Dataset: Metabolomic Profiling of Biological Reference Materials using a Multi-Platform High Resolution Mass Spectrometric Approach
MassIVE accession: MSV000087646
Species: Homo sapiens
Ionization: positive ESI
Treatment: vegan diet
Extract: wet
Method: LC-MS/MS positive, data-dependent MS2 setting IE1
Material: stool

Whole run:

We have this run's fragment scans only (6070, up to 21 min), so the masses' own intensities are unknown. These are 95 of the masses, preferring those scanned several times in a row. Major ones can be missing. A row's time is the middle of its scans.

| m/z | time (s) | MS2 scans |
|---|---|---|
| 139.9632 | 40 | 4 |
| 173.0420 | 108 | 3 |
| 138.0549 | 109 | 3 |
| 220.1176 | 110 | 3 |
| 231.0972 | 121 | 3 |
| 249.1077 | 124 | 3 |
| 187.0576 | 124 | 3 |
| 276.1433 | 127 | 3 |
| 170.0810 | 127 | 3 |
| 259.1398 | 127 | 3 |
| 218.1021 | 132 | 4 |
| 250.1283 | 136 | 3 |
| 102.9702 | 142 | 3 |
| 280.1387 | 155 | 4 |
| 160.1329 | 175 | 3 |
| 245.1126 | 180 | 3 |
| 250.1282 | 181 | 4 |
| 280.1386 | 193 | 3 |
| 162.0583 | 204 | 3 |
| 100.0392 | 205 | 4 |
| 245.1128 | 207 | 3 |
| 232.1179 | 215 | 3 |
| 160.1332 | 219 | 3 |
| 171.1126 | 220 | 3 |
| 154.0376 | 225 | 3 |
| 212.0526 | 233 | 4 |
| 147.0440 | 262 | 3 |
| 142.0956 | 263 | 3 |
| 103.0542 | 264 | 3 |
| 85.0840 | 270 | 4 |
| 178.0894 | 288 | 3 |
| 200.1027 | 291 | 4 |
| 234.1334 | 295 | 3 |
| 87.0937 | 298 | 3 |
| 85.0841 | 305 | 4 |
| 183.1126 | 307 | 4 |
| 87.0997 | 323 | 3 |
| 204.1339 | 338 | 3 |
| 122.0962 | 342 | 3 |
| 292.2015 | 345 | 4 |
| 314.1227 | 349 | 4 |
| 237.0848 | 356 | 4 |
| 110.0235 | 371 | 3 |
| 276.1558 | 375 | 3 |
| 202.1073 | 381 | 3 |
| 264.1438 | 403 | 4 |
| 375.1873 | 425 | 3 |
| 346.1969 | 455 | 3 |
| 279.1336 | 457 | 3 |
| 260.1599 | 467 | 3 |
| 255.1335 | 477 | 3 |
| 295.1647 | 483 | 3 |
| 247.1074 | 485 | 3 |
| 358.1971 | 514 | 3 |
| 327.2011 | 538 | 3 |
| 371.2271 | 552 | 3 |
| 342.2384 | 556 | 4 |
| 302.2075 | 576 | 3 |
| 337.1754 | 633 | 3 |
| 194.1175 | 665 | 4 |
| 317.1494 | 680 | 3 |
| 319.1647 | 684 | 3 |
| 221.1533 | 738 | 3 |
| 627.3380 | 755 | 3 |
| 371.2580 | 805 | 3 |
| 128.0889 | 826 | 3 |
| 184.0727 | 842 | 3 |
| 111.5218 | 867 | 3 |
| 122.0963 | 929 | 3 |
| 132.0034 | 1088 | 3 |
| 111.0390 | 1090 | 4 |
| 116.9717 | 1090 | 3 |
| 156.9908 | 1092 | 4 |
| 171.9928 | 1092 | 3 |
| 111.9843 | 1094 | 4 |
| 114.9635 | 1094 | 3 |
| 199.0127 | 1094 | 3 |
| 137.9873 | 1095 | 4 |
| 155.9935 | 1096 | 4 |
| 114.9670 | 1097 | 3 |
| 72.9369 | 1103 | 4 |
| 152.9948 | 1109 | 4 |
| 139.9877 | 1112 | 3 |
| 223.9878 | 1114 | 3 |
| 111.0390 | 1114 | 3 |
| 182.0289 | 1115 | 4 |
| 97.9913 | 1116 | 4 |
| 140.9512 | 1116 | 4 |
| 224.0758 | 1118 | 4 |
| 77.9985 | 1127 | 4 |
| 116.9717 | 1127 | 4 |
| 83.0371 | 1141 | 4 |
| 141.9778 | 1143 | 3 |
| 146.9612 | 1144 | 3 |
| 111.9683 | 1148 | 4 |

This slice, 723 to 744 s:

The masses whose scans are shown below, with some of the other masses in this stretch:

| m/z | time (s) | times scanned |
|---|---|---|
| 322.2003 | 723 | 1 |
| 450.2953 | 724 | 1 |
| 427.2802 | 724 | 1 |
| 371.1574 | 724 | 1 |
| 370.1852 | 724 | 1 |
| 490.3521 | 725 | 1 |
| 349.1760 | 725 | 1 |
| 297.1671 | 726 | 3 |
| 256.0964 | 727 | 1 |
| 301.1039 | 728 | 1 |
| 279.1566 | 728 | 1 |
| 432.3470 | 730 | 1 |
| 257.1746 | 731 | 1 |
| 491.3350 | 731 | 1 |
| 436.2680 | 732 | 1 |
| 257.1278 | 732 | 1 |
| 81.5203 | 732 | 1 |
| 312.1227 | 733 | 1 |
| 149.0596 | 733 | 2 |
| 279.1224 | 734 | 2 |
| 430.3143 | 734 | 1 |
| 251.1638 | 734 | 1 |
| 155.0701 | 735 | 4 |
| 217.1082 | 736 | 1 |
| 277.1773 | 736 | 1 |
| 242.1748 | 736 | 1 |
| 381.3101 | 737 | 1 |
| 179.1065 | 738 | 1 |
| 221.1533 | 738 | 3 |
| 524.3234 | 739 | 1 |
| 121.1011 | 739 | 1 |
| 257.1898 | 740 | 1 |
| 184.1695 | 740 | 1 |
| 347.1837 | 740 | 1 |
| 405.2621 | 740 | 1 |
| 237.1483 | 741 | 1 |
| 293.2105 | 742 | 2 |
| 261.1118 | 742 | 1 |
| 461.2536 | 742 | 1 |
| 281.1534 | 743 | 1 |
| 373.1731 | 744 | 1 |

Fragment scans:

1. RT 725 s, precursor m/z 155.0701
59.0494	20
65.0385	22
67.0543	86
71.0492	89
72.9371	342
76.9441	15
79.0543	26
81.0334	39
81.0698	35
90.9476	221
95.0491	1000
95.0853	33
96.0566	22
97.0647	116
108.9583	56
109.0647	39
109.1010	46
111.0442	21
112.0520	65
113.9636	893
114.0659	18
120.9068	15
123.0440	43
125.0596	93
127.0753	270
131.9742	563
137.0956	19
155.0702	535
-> Ion formula C8H11O3+; adduct and structure open.

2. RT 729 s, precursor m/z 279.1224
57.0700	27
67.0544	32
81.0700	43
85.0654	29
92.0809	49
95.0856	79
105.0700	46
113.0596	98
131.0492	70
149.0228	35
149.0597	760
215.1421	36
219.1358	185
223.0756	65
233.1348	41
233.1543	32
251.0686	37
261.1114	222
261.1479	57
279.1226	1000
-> C15H19O5+; most likely C15H18O5 as [M+H]+. No structure assigned. Estimated probability 0.87.
Chance of each structure for C15H18O5 [M+H]+: CC(CC(=O)CC(C)c1ccc(C(=O)O)cc1)C(=O)O (in silico): 15%; something else: 85%
Assigned peaks: m/z 67.0544 C5H7+; m/z 81.0700 C6H9+; m/z 95.0856 C7H11+; m/z 105.0700 C8H9+; m/z 113.0596 C6H9O2+; m/z 131.0492 C9H7O+; m/z 149.0228 C8H5O3+; m/z 149.0597 C9H9O2+; m/z 261.1114 C15H17O4+; m/z 279.1226 precursor

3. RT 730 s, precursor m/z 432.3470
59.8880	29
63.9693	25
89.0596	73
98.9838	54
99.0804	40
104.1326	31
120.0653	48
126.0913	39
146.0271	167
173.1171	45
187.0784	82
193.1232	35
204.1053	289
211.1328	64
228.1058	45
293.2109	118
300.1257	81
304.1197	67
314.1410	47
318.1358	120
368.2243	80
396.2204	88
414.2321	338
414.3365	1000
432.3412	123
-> Tentatively Peimine, CC1CCC2N(C1)CC1C3CC4C(CC(O)C5CC(O)CCC54C)C3CCC1C2(C)O or a related isomer (C27H45NO3, [M+H]+). Estimated probability 0.70.
Chance of each structure for C27H45NO3 [M+H]+: Peimine, CC1CCC2N(C1)CC1C3CC4C(CC(O)C5CC(O)CCC54C)C3CCC1C2(C)O: 37%; something else: 63%
Assigned peaks: m/z 120.0653 C4H10NO3+; m/z 173.1171 C9H17O3+; m/z 211.1328 C12H19O3+; m/z 293.2109 C18H29O3+; m/z 414.3365 C27H44NO2+

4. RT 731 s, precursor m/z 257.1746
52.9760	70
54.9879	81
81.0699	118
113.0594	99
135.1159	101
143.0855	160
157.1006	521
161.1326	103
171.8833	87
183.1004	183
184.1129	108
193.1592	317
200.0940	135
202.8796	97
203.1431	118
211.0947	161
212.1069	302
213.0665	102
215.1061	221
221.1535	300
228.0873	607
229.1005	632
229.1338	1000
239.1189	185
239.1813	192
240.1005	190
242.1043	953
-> Ion formula probably C14H25O4+.

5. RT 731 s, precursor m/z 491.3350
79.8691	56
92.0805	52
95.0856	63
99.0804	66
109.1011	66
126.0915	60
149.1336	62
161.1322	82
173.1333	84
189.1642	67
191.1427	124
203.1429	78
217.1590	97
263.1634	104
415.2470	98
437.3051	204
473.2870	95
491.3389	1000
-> Ion formula probably C29H47O6+. This scan alone may not settle the call. Estimated probability 0.75.
Assigned peaks: m/z 95.0856 C7H11+; m/z 99.0804 C6H11O+; m/z 109.1011 C8H13+; m/z 161.1322 C12H17+; m/z 173.1333 C13H17+; m/z 189.1642 C14H21+; m/z 191.1427 C13H19O+; m/z 203.1429 C14H19O+; m/z 217.1590 C15H21O+; m/z 263.1634 C16H23O3+; m/z 437.3051 C29H41O3+; m/z 491.3389 precursor

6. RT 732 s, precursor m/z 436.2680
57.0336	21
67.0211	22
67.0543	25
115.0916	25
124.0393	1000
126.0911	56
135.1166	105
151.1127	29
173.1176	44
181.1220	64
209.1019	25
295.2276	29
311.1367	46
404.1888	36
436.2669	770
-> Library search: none. Ranked ion formulas (unconfirmed): C24H38NO6+ 0.43. By mass alone: 135.1166 C10H15+, 126.0911 C7H12NO+, 124.0393 C6H6NO2+.

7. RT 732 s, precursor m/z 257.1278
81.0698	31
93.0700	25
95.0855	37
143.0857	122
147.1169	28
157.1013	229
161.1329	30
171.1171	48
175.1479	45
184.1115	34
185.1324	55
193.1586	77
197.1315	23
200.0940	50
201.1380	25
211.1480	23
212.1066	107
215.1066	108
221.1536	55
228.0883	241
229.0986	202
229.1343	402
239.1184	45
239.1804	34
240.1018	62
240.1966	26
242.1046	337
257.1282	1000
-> Ion formula C15H17N2O2+; adduct and structure open. Estimated probability 1.00.
Assigned peaks: m/z 81.0698 C6H9+; m/z 93.0700 C7H9+; m/z 95.0855 C7H11+; m/z 143.0857 C11H11+; m/z 147.1169 C11H15+; m/z 157.1013 C12H13+; m/z 161.1329 C12H17+; m/z 171.1171 C13H15+; m/z 184.1115 C13H14N+; m/z 185.1324 C14H17+; m/z 200.0940 C12H12N2O+•; m/z 201.1380 C13H17N2+; m/z 212.1066 C14H14NO+; m/z 215.1066 C14H15O2+; m/z 228.0883 C13H12N2O2+•; m/z 229.1343 C14H17N2O+; m/z 239.1184 C15H15N2O+; m/z 240.1018 C15H14NO2+; m/z 242.1046 C14H14N2O2+•; m/z 257.1282 precursor

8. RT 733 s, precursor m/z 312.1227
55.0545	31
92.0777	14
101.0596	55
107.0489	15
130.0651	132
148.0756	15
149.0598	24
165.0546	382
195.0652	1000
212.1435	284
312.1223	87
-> Ion formula C18H18NO4+; adduct and structure open. Estimated probability 0.93.
Assigned peaks: m/z 101.0596 C5H9O2+; m/z 130.0651 C9H8N+; m/z 165.0546 C9H9O3+; m/z 195.0652 C10H11O4+; m/z 212.1435 C15H18N+; m/z 312.1223 precursor

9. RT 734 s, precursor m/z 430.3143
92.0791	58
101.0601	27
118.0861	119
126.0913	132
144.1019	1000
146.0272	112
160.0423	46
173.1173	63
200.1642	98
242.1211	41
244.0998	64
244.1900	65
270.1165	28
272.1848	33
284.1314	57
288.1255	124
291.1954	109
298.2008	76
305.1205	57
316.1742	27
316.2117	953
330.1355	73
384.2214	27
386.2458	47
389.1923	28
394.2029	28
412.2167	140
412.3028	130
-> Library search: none. Ranked ion formulas (unconfirmed): C23H44NO6+ 0.72. If right, neutral C23H43NO6, [M+H]+. Assuming C23H44NO6+: fragment formulas: 316.2117 C16H30NO5+, 298.2008 C16H28NO4+, 244.1900 C13H26NO3+, 200.1642 C11H22NO2+, 173.1173 C9H17O3+, 144.1019 C7H14NO2+, 126.0913 C7H12NO+, 118.0861 C5H12NO2+. Neutral losses: H2O to 412.3028.

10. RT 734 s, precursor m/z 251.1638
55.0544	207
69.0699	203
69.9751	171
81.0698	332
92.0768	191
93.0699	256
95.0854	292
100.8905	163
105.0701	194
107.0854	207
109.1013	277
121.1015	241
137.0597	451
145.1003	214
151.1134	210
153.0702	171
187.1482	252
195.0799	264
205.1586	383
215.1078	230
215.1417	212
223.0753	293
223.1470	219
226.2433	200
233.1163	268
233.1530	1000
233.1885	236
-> Ion formula C15H23O3+; adduct and structure open. Estimated probability 1.00.
Assigned peaks: m/z 55.0544 C4H7+; m/z 69.0699 C5H9+; m/z 81.0698 C6H9+; m/z 93.0699 C7H9+; m/z 95.0854 C7H11+; m/z 105.0701 C8H9+; m/z 107.0854 C8H11+; m/z 109.1013 C8H13+; m/z 121.1015 C9H13+; m/z 137.0597 C8H9O2+; m/z 145.1003 C11H13+; m/z 153.0702 C12H9+; m/z 187.1482 C14H19+; m/z 205.1586 C14H21O+; m/z 233.1530 C15H21O2+

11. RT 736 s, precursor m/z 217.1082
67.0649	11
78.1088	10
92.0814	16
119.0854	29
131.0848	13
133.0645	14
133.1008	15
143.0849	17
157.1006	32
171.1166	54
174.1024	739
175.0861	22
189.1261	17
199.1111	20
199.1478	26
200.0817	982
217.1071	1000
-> C11H13N4O+; most likely C11H12N4O as [M+H]+. No structure assigned. Estimated probability 0.95.
Assigned peaks: m/z 174.1024 C10H12N3+; m/z 200.0817 C11H10N3O+; m/z 217.1071 precursor

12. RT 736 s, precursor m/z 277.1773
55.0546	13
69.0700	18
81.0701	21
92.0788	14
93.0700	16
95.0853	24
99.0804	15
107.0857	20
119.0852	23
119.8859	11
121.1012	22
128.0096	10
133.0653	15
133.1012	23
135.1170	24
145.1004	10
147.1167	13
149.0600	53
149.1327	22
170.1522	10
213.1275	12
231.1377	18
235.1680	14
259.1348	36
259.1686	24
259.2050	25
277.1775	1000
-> Ion formula probably C15H26NaO3+. Estimated probability 0.50.
Assigned peaks: m/z 55.0546 C4H7+; m/z 69.0700 C5H9+; m/z 81.0701 C6H9+; m/z 93.0700 C7H9+; m/z 95.0853 C7H11+; m/z 99.0804 C6H11O+; m/z 107.0857 C8H11+; m/z 119.0852 C9H11+; m/z 121.1012 C9H13+; m/z 133.0653 C9H9O+; m/z 133.1012 C10H13+; m/z 135.1170 C10H15+; m/z 145.1004 C11H13+; m/z 147.1167 C11H15+; m/z 149.1327 C11H17+; m/z 277.1775 precursor

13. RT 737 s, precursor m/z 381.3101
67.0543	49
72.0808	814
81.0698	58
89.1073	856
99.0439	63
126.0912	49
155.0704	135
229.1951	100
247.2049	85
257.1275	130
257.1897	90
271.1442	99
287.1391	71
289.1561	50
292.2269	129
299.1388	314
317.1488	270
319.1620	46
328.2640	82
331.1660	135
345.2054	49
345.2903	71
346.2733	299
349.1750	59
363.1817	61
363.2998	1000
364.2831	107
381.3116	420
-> C22H41N2O3+; most likely C22H40N2O3 as [M+H]+. No structure assigned. Estimated probability 0.76.
Chance of each structure for C22H40N2O3 [M+H]+: CCCCCC(O)C=CC1CCC(=O)C1CCCCC(=O)NCCCCN (in silico): 11%; something else: 89%
Assigned peaks: m/z 67.0543 C5H7+; m/z 72.0808 C4H10N+; m/z 81.0698 C6H9+; m/z 89.1073 C4H13N2+; m/z 99.0439 C5H7O2+; m/z 126.0912 C7H12NO+; m/z 155.0704 C8H11O3+; m/z 247.2049 C17H27O+; m/z 292.2269 C18H30NO2+; m/z 328.2640 C22H34NO+; m/z 345.2903 C22H37N2O+; m/z 346.2733 C22H36NO2+; m/z 363.2998 C22H39N2O2+; m/z 364.2831 C22H38NO3+; m/z 381.3116 precursor

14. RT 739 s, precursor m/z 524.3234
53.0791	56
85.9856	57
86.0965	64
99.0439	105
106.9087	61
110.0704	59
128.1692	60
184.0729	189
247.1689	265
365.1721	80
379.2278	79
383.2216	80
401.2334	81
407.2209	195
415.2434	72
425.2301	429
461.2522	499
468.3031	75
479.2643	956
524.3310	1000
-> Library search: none. No confident formula. By mass alone: 99.0439 C5H7O2+, 86.0965 C5H12N+.

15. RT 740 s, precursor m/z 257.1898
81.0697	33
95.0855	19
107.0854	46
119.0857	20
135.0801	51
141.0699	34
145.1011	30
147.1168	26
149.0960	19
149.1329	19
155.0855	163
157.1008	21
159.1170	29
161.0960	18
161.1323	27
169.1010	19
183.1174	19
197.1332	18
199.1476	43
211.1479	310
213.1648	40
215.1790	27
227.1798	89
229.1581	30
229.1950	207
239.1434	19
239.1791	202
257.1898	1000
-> Ion formula C18H25O+; adduct and structure open. Estimated probability 1.00.
Assigned peaks: m/z 81.0697 C6H9+; m/z 95.0855 C7H11+; m/z 107.0854 C8H11+; m/z 119.0857 C9H11+; m/z 135.0801 C9H11O+; m/z 141.0699 C11H9+; m/z 145.1011 C11H13+; m/z 147.1168 C11H15+; m/z 149.0960 C10H13O+; m/z 149.1329 C11H17+; m/z 155.0855 C12H11+; m/z 157.1008 C12H13+; m/z 159.1170 C12H15+; m/z 161.0960 C11H13O+; m/z 161.1323 C12H17+; m/z 169.1010 C13H13+; m/z 183.1174 C14H15+; m/z 197.1332 C15H17+; m/z 199.1476 C15H19+; m/z 211.1479 C16H19+; m/z 215.1790 C16H23+; m/z 227.1798 C17H23+; m/z 229.1581 C16H21O+; m/z 229.1950 C17H25+; m/z 239.1791 C18H23+; m/z 257.1898 precursor

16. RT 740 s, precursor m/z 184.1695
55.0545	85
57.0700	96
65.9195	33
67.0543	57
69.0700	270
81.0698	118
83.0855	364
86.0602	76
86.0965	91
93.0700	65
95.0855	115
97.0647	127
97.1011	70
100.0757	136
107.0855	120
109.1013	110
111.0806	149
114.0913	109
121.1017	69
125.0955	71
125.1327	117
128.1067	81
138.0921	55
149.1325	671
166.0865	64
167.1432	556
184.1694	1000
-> Ion formula C11H22NO+; adduct and structure open. Estimated probability 1.00.
Assigned peaks: m/z 55.0545 C4H7+; m/z 57.0700 C4H9+; m/z 67.0543 C5H7+; m/z 69.0700 C5H9+; m/z 81.0698 C6H9+; m/z 83.0855 C6H11+; m/z 86.0602 C4H8NO+; m/z 86.0965 C5H12N+; m/z 93.0700 C7H9+; m/z 95.0855 C7H11+; m/z 97.0647 C6H9O+; m/z 97.1011 C7H13+; m/z 100.0757 C5H10NO+; m/z 107.0855 C8H11+; m/z 109.1013 C8H13+; m/z 111.0806 C7H11O+; m/z 114.0913 C6H12NO+; m/z 121.1017 C9H13+; m/z 125.0955 C8H13O+; m/z 125.1327 C9H17+; m/z 128.1067 C7H14NO+; m/z 149.1325 C11H17+; m/z 167.1432 C11H19O+; m/z 184.1694 precursor

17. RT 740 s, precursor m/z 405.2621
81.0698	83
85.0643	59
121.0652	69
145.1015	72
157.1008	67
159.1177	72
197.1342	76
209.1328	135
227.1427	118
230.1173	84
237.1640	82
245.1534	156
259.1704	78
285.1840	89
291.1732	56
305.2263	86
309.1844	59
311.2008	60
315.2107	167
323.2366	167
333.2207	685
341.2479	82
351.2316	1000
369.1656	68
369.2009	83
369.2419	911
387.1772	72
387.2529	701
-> Ion formula C24H37O5+; adduct and structure open. Estimated probability 1.00. Likely class: Steroids and steroid derivatives.
Assigned peaks: m/z 81.0698 C6H9+; m/z 85.0643 C5H9O+; m/z 121.0652 C8H9O+; m/z 145.1015 C11H13+; m/z 157.1008 C12H13+; m/z 159.1177 C12H15+; m/z 209.1328 C16H17+; m/z 227.1427 C16H19O+; m/z 245.1534 C16H21O2+; m/z 285.1840 C19H25O2+; m/z 291.1732 C21H23O+; m/z 305.2263 C23H29+; m/z 309.1844 C21H25O2+; m/z 311.2008 C21H27O2+; m/z 315.2107 C24H27+; m/z 323.2366 C23H31O+; m/z 333.2207 C24H29O+; m/z 341.2479 C23H33O2+; m/z 351.2316 C24H31O2+; m/z 369.2419 C24H33O3+; m/z 387.2529 C24H35O4+

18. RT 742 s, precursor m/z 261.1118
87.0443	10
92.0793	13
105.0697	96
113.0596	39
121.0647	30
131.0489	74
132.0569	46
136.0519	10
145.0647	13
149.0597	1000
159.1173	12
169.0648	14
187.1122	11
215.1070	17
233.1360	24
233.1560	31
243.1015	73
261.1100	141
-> Ion formula C15H17O4+; adduct and structure open. Estimated probability 1.00. Likely class: Prenol lipids.
Assigned peaks: m/z 105.0697 C8H9+; m/z 131.0489 C9H7O+; m/z 149.0597 C9H9O2+; m/z 243.1015 C15H15O3+; m/z 261.1100 precursor

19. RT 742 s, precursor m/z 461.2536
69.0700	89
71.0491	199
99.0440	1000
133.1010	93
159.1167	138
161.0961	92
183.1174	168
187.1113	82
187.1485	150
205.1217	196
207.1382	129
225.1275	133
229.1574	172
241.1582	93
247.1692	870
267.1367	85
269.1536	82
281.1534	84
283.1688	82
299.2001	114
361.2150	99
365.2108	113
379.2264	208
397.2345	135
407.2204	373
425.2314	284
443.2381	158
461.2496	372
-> Ion formula probably C26H37O7+. Estimated probability 0.83.
Assigned peaks: m/z 69.0700 C5H9+; m/z 71.0491 C4H7O+; m/z 99.0440 C5H7O2+; m/z 133.1010 C10H13+; m/z 159.1167 C12H15+; m/z 161.0961 C11H13O+; m/z 183.1174 C14H15+; m/z 187.1113 C13H15O+; m/z 187.1485 C14H19+; m/z 205.1217 C13H17O2+; m/z 207.1382 C13H19O2+; m/z 225.1275 C16H17O+; m/z 241.1582 C17H21O+; m/z 247.1692 C16H23O2+; m/z 269.1536 C18H21O2+; m/z 281.1534 C19H21O2+; m/z 283.1688 C19H23O2+; m/z 299.2001 C20H27O2+; m/z 361.2150 C25H29O2+; m/z 365.2108 C24H29O3+; m/z 379.2264 C25H31O3+; m/z 407.2204 C26H31O4+; m/z 425.2314 C26H33O5+; m/z 461.2496 precursor

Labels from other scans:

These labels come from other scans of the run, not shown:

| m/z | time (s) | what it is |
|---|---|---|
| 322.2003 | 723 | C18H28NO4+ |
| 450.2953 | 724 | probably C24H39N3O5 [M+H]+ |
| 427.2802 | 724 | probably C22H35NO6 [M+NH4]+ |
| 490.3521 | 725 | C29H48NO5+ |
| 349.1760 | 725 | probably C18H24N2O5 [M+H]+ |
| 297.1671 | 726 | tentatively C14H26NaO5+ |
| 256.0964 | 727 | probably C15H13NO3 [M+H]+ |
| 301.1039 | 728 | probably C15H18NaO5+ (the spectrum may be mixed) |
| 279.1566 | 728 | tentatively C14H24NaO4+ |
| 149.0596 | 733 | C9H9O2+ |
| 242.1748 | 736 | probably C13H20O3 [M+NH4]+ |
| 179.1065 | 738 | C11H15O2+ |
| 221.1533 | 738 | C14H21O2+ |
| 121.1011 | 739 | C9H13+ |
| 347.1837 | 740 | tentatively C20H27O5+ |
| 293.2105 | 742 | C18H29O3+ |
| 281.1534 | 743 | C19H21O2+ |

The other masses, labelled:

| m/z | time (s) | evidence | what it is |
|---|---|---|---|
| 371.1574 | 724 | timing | probably [M+Na]+ of the molecule that gives 349.1760 (C18H24N2O5) |
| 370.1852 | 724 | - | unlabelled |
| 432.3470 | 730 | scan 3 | tentatively Peimine or an isomer, C27H45NO3 [M+H]+ |
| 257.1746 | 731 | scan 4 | tentatively C14H25O4+ |
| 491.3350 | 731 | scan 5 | tentatively C29H47O6+ |
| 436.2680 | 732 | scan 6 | unlabelled |
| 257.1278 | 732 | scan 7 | C15H17N2O2+ |
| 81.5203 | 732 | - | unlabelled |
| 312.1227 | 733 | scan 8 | C18H18NO4+ |
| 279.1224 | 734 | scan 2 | probably C15H18O5 [M+H]+ |
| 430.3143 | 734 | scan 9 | unlabelled |
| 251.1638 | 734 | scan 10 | C15H23O3+ |
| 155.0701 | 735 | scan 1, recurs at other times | probably C8H11O3+ (perhaps background, or a peak's tail) |
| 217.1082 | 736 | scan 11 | probably C11H12N4O [M+H]+ |
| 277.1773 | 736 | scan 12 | tentatively C15H26NaO3+ |
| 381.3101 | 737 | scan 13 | probably C22H40N2O3 [M+H]+ |
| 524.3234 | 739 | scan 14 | unlabelled |
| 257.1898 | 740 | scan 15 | C18H25O+ |
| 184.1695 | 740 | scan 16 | C11H22NO+ |
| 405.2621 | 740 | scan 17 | C24H37O5+ |
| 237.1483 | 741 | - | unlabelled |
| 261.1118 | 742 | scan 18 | C15H17O4+ |
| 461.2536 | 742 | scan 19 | tentatively C26H37O7+ |
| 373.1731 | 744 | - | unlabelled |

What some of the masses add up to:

- At 725 s, 2 masses probably come from one molecule, C18H24N2O5: 349.1760 [M+H]+ and 371.1574 [M+Na]+.